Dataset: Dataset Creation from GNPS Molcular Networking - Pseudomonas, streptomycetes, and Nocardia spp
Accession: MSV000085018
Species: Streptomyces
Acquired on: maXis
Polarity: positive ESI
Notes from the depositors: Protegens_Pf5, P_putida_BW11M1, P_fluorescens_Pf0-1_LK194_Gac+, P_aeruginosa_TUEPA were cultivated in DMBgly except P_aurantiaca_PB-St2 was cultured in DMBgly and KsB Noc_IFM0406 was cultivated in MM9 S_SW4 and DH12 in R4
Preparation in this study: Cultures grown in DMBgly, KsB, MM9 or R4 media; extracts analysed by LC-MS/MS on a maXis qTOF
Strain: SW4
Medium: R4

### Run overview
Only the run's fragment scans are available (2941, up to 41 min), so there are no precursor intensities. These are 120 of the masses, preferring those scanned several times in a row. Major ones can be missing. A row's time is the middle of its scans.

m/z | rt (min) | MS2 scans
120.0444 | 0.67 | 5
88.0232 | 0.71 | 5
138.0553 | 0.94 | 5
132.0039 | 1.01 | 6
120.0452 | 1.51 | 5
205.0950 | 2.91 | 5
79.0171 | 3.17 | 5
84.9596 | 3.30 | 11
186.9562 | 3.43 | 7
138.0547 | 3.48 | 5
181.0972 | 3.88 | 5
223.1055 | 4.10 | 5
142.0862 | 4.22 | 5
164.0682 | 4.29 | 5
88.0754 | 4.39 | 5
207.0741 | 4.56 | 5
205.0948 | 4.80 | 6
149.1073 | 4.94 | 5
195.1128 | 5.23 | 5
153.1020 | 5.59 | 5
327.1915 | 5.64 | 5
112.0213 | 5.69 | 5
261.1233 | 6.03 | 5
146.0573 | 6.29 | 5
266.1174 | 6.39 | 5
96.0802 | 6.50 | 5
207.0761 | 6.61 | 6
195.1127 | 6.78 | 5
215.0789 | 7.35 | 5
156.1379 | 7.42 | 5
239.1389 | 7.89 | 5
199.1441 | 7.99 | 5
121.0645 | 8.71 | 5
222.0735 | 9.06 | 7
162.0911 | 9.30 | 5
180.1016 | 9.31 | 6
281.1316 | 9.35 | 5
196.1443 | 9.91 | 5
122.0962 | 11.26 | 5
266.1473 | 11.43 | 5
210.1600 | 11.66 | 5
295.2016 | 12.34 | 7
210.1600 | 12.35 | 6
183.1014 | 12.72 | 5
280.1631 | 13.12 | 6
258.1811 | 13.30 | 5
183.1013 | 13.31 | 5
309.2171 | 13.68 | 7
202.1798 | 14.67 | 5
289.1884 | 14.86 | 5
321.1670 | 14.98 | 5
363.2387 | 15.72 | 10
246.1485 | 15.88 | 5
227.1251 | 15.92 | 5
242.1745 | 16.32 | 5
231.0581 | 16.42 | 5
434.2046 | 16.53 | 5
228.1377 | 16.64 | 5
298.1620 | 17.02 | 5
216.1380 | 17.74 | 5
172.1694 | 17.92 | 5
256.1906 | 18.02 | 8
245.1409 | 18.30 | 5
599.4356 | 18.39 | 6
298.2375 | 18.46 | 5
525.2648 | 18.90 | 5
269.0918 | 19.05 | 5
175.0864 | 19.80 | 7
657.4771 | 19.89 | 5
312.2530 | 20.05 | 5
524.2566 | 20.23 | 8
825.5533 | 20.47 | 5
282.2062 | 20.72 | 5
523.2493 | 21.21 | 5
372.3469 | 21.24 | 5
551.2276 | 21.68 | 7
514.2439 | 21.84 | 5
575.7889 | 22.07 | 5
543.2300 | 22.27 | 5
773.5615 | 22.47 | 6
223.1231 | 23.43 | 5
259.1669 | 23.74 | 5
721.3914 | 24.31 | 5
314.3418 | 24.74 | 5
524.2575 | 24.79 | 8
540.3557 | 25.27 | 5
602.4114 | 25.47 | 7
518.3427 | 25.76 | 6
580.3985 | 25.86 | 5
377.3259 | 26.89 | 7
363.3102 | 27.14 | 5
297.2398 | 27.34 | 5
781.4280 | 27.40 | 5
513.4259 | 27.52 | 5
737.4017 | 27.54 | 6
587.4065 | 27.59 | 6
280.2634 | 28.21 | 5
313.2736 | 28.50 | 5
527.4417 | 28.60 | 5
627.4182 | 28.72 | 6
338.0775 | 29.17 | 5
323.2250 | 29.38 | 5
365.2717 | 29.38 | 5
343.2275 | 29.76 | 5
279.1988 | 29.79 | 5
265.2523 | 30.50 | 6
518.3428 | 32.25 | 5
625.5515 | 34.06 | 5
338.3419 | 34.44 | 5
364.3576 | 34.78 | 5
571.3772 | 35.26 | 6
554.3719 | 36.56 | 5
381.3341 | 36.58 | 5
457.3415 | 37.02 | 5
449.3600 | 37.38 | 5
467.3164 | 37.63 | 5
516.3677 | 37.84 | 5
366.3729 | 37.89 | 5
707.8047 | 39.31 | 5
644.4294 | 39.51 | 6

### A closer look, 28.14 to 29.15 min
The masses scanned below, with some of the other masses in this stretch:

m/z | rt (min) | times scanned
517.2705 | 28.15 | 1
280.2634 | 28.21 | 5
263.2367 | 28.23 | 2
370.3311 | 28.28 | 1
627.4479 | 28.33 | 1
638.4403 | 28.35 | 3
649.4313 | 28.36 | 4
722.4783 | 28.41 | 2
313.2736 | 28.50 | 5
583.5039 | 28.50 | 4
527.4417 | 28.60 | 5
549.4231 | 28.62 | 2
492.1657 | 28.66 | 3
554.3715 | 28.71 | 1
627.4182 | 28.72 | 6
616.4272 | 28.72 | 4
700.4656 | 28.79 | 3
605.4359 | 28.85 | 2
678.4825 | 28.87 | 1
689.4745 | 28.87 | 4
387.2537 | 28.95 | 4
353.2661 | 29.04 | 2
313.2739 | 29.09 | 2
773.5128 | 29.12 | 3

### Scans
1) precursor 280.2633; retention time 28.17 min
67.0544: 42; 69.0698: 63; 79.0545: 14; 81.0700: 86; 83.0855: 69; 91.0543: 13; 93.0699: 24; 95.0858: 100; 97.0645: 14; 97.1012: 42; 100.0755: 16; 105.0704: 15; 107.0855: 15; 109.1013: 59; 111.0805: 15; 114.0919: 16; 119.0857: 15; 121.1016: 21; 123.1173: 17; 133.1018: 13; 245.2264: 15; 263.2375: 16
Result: A weak lead: FA 18:2 amide, C18H33NO, [M+H]+. (p = 0.65)

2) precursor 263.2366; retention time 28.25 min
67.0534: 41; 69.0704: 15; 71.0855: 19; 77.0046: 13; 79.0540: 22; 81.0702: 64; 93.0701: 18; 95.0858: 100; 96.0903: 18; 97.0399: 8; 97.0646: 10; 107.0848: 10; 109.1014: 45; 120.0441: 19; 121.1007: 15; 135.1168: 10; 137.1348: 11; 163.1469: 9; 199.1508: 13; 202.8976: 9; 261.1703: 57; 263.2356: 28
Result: Comes out with scan 1, and the two masses fit one molecule, C18H33NO, as [M+H]+ there and [M+H-NH3]+ here. That would make the ion C18H31O+.

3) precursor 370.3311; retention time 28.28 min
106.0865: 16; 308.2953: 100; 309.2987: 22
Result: A weak lead: FA 18:1 amide of 2-(2-aminoethoxy)ethanol, C22H43NO3, [M+H]+. (p = 0.57)

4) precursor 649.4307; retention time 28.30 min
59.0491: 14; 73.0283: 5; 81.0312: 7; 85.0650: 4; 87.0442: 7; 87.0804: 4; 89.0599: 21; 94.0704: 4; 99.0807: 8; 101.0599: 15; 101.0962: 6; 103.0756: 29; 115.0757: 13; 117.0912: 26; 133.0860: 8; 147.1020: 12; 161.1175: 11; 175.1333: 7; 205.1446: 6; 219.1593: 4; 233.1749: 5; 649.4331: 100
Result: Tentative formulas, best first: C37H61O9+ 0.80. Top candidate: [M+H]+ of C37H60O9. By mass alone: 117.0912 C6H13O2+, 103.0756 C5H11O2+, 101.0599 C5H9O2+, 89.0599 C4H9O2+, 59.0491 C3H7O+.

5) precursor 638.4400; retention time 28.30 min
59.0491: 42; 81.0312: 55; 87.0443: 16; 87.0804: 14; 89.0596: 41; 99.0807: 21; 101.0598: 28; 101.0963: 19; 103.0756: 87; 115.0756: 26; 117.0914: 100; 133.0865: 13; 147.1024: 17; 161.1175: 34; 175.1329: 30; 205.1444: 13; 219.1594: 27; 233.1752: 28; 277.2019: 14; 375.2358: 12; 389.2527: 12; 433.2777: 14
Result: By mass alone: 161.1175 C8H17O3+, 117.0914 C6H13O2+, 103.0756 C5H11O2+, 89.0596 C4H9O2+, 59.0491 C3H7O+.

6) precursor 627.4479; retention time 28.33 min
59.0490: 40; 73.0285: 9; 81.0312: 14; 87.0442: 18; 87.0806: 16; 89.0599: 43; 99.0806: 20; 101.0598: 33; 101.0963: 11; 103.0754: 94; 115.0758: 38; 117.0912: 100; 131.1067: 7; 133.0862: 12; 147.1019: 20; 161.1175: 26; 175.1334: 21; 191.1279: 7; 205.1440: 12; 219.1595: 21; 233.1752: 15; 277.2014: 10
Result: Tentative formulas, best first: C35H63O9+ 0.21. By mass alone: 117.0912 C6H13O2+, 115.0758 C6H11O2+, 103.0754 C5H11O2+, 89.0599 C4H9O2+, 59.0490 C3H7O+.

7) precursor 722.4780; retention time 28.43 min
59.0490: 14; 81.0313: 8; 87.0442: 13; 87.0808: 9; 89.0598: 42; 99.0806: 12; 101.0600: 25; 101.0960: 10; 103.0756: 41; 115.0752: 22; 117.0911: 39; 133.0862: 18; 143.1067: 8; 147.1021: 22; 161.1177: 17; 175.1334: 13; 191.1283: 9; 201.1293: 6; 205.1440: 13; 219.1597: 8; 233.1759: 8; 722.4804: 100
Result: By mass alone: 117.0911 C6H13O2+, 115.0752 C6H11O2+, 103.0756 C5H11O2+, 101.0600 C5H9O2+, 89.0598 C4H9O2+.

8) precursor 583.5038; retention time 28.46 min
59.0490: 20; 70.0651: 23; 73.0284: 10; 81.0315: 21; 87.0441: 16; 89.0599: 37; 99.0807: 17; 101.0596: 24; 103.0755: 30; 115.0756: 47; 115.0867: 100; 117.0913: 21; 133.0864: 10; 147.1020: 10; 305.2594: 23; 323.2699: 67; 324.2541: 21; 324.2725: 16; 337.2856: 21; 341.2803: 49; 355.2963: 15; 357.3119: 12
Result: [M+H]+ of C34H66N2O5; a weak lead is 5-amino-2-(9-decanoyloxynonadecanoylamino)pentanoic acid, CCCCCCCCCCC(CCCCCCCC(=O)NC(CCCN)C(=O)O)OC(=O)CCCCCCCCC or something close to it. (p = 0.53) Class: Carboxylic acids and derivatives.

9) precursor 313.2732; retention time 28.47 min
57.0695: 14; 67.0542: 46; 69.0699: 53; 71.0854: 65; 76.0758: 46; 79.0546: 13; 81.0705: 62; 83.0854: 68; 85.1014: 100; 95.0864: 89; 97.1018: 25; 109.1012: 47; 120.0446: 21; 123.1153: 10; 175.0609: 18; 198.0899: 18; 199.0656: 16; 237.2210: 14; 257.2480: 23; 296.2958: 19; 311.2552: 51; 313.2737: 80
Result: A weak lead: MG 16:0, C19H38O4, [M+H-H2O]+. (p = 0.61)

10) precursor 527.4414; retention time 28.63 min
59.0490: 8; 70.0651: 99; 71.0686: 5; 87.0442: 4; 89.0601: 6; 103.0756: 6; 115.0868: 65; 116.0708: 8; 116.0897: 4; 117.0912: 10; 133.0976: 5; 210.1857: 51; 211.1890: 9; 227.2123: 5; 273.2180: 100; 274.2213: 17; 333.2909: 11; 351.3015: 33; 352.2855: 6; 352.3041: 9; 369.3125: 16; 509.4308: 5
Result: Ion C30H59N2O5+, likely [M+H]+ of C30H58N2O5; structure open. (p = 0.99) Class: Carboxylic acids and derivatives.

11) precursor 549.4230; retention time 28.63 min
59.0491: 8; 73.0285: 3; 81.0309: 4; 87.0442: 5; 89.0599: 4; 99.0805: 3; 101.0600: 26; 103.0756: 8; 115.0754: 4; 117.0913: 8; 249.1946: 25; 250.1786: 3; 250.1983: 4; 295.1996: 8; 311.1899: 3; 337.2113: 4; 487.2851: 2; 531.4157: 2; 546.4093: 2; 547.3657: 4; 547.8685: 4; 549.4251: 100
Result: Appears at about the same time as scan 10, and the two masses fit one molecule, C30H58N2O5, as [M+H]+ there and [M+Na]+ here. So this ion is probably C30H58N2NaO5+.

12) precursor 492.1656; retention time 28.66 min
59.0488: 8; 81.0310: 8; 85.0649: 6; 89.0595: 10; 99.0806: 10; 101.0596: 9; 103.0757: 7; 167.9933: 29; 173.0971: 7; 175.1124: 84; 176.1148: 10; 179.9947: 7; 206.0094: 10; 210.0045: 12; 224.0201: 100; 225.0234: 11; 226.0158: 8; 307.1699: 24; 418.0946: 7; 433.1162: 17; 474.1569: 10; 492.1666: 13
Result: By mass alone: 103.0757 C5H11O2+, 101.0596 C5H9O2+, 99.0806 C6H11O+, 89.0595 C4H9O2+, 59.0488 C3H7O+.

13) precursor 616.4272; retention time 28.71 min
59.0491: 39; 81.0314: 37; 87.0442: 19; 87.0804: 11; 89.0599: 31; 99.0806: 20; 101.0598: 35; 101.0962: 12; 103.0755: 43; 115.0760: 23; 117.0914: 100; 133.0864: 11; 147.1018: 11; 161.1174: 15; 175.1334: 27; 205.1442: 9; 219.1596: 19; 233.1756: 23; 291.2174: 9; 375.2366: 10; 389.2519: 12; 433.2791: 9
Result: By mass alone: 117.0914 C6H13O2+, 103.0755 C5H11O2+, 101.0598 C5H9O2+, 89.0599 C4H9O2+, 59.0491 C3H7O+.

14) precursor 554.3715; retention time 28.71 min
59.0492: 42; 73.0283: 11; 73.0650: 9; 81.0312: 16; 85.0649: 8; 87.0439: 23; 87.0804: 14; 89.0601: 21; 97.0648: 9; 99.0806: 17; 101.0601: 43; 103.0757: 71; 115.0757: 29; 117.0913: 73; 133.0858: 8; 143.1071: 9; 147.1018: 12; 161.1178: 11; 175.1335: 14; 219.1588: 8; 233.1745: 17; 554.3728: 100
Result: Tentative formulas, best first: C27H56NO8S+ 0.10. By mass alone: 117.0913 C6H13O2+, 115.0757 C6H11O2+, 103.0757 C5H11O2+, 101.0601 C5H9O2+, 59.0492 C3H7O+.

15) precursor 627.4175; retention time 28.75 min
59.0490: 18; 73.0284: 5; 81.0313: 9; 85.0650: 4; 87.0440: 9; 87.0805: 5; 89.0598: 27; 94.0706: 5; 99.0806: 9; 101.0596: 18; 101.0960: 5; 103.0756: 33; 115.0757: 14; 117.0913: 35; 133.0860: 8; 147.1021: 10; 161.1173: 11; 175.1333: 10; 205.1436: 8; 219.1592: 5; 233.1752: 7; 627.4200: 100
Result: By mass alone: 117.0913 C6H13O2+, 103.0756 C5H11O2+, 101.0596 C5H9O2+, 89.0598 C4H9O2+, 59.0490 C3H7O+.

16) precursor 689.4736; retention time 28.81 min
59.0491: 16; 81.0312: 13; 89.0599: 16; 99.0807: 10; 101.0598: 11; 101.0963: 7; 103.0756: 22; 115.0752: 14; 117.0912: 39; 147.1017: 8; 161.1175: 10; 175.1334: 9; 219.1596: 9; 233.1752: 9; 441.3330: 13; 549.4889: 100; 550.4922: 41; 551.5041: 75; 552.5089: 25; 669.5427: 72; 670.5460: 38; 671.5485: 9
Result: By mass alone: 117.0912 C6H13O2+, 115.0752 C6H11O2+, 103.0756 C5H11O2+, 89.0599 C4H9O2+, 59.0491 C3H7O+.

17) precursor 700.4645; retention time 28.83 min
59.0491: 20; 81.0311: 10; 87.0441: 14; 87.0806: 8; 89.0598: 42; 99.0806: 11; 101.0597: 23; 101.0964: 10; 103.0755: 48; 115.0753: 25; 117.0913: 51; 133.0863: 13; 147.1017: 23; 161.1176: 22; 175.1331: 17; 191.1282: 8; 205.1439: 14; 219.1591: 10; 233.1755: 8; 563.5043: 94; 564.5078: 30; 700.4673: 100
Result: By mass alone: 117.0913 C6H13O2+, 115.0753 C6H11O2+, 103.0755 C5H11O2+, 101.0597 C5H9O2+, 89.0598 C4H9O2+.

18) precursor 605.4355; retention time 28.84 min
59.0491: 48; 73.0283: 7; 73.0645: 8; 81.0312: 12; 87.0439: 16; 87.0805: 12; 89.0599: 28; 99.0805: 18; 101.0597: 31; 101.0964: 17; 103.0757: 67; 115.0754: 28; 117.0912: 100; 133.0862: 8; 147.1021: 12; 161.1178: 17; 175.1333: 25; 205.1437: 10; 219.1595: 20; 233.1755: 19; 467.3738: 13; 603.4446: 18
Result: Tentative formulas, best first: C31H61N2O9+ 0.24. By mass alone: 117.0912 C6H13O2+, 115.0754 C6H11O2+, 103.0757 C5H11O2+, 101.0597 C5H9O2+, 59.0491 C3H7O+.

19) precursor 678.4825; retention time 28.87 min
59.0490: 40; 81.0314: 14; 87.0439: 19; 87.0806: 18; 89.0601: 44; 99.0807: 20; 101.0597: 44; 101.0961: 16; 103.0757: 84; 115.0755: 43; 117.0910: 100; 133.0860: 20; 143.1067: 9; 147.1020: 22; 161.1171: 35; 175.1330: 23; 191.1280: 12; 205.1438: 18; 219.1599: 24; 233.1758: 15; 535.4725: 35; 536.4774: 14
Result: By mass alone: 117.0910 C6H13O2+, 115.0755 C6H11O2+, 103.0757 C5H11O2+, 101.0597 C5H9O2+, 89.0601 C4H9O2+.

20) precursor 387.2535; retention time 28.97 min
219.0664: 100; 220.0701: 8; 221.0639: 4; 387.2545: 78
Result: Tentative formulas, best first: C25H31N4+ 0.09.

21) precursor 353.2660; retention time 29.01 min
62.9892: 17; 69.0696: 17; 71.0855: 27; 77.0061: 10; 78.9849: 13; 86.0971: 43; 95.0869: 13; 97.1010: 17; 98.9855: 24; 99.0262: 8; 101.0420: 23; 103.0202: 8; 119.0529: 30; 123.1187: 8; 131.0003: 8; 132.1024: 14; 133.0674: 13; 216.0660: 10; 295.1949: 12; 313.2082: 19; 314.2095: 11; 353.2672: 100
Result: By mass alone: 132.1024 C6H14NO2+, 97.1010 C7H13+, 86.0971 C5H12N+, 71.0855 C5H11+, 69.0696 C5H9+.

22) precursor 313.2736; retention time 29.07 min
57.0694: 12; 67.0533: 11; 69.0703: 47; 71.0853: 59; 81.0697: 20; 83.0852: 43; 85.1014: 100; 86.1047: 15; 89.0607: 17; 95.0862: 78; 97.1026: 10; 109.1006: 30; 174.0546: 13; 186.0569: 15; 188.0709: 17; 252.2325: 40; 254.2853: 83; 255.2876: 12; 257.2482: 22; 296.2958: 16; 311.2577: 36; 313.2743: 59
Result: Ion formula C19H37O3+; adduct and structure open. (p = 1.00)

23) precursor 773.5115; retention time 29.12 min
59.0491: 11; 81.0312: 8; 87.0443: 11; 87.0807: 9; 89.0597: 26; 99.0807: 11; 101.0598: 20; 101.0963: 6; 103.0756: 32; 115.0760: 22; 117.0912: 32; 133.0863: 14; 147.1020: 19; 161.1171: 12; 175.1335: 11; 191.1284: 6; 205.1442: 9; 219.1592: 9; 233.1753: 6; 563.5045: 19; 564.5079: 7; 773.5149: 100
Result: By mass alone: 117.0912 C6H13O2+, 115.0760 C6H11O2+, 103.0756 C5H11O2+, 101.0598 C5H9O2+, 89.0597 C4H9O2+.

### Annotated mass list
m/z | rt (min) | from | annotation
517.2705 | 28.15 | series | probably an ethoxylated polymer, one of a series with steps of C2H4O
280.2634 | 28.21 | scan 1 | tentatively FA 18:2 amide, C18H33NO [M+H]+
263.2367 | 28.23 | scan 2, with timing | probably [M+H-NH3]+ of the molecule that gives 280.2634 (tentatively FA 18:2 amide)
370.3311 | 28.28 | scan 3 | tentatively FA 18:1 amide of 2-(2-aminoethoxy)ethanol, C22H43NO3 [M+H]+, usually a lab contaminant
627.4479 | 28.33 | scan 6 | unknown
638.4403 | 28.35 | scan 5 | unknown
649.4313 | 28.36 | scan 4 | unknown
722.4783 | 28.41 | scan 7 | unknown
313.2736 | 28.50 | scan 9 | tentatively MG 16:0, C19H38O4 [M+H-H2O]+
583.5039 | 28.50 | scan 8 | tentatively 5-amino-2-(9-decanoyloxynonadecanoylamino)pentanoic acid or an isomer, C34H66N2O5 [M+H]+
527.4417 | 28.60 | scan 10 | probably C30H58N2O5 [M+H]+
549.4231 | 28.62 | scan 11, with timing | probably [M+Na]+ of the molecule that gives 527.4417 (C30H58N2O5)
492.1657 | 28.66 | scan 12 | unknown
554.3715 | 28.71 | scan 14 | unknown
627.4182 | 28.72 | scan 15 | unknown
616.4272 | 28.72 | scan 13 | unknown
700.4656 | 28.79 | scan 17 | unknown
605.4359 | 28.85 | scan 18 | unknown
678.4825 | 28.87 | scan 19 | unknown
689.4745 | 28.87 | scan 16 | unknown
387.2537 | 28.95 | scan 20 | unknown
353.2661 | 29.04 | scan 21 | unknown
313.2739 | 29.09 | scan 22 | C19H37O3+
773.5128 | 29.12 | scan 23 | unknown

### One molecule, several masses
- At 28.21 min, 2 masses probably come from one molecule, tentatively FA 18:2 amide (C18H33NO): 280.2634 [M+H]+ and 263.2367 [M+H-NH3]+.
- At 28.60 min, 2 masses probably come from one molecule, C30H58N2O5: 527.4417 [M+H]+ and 549.4231 [M+Na]+.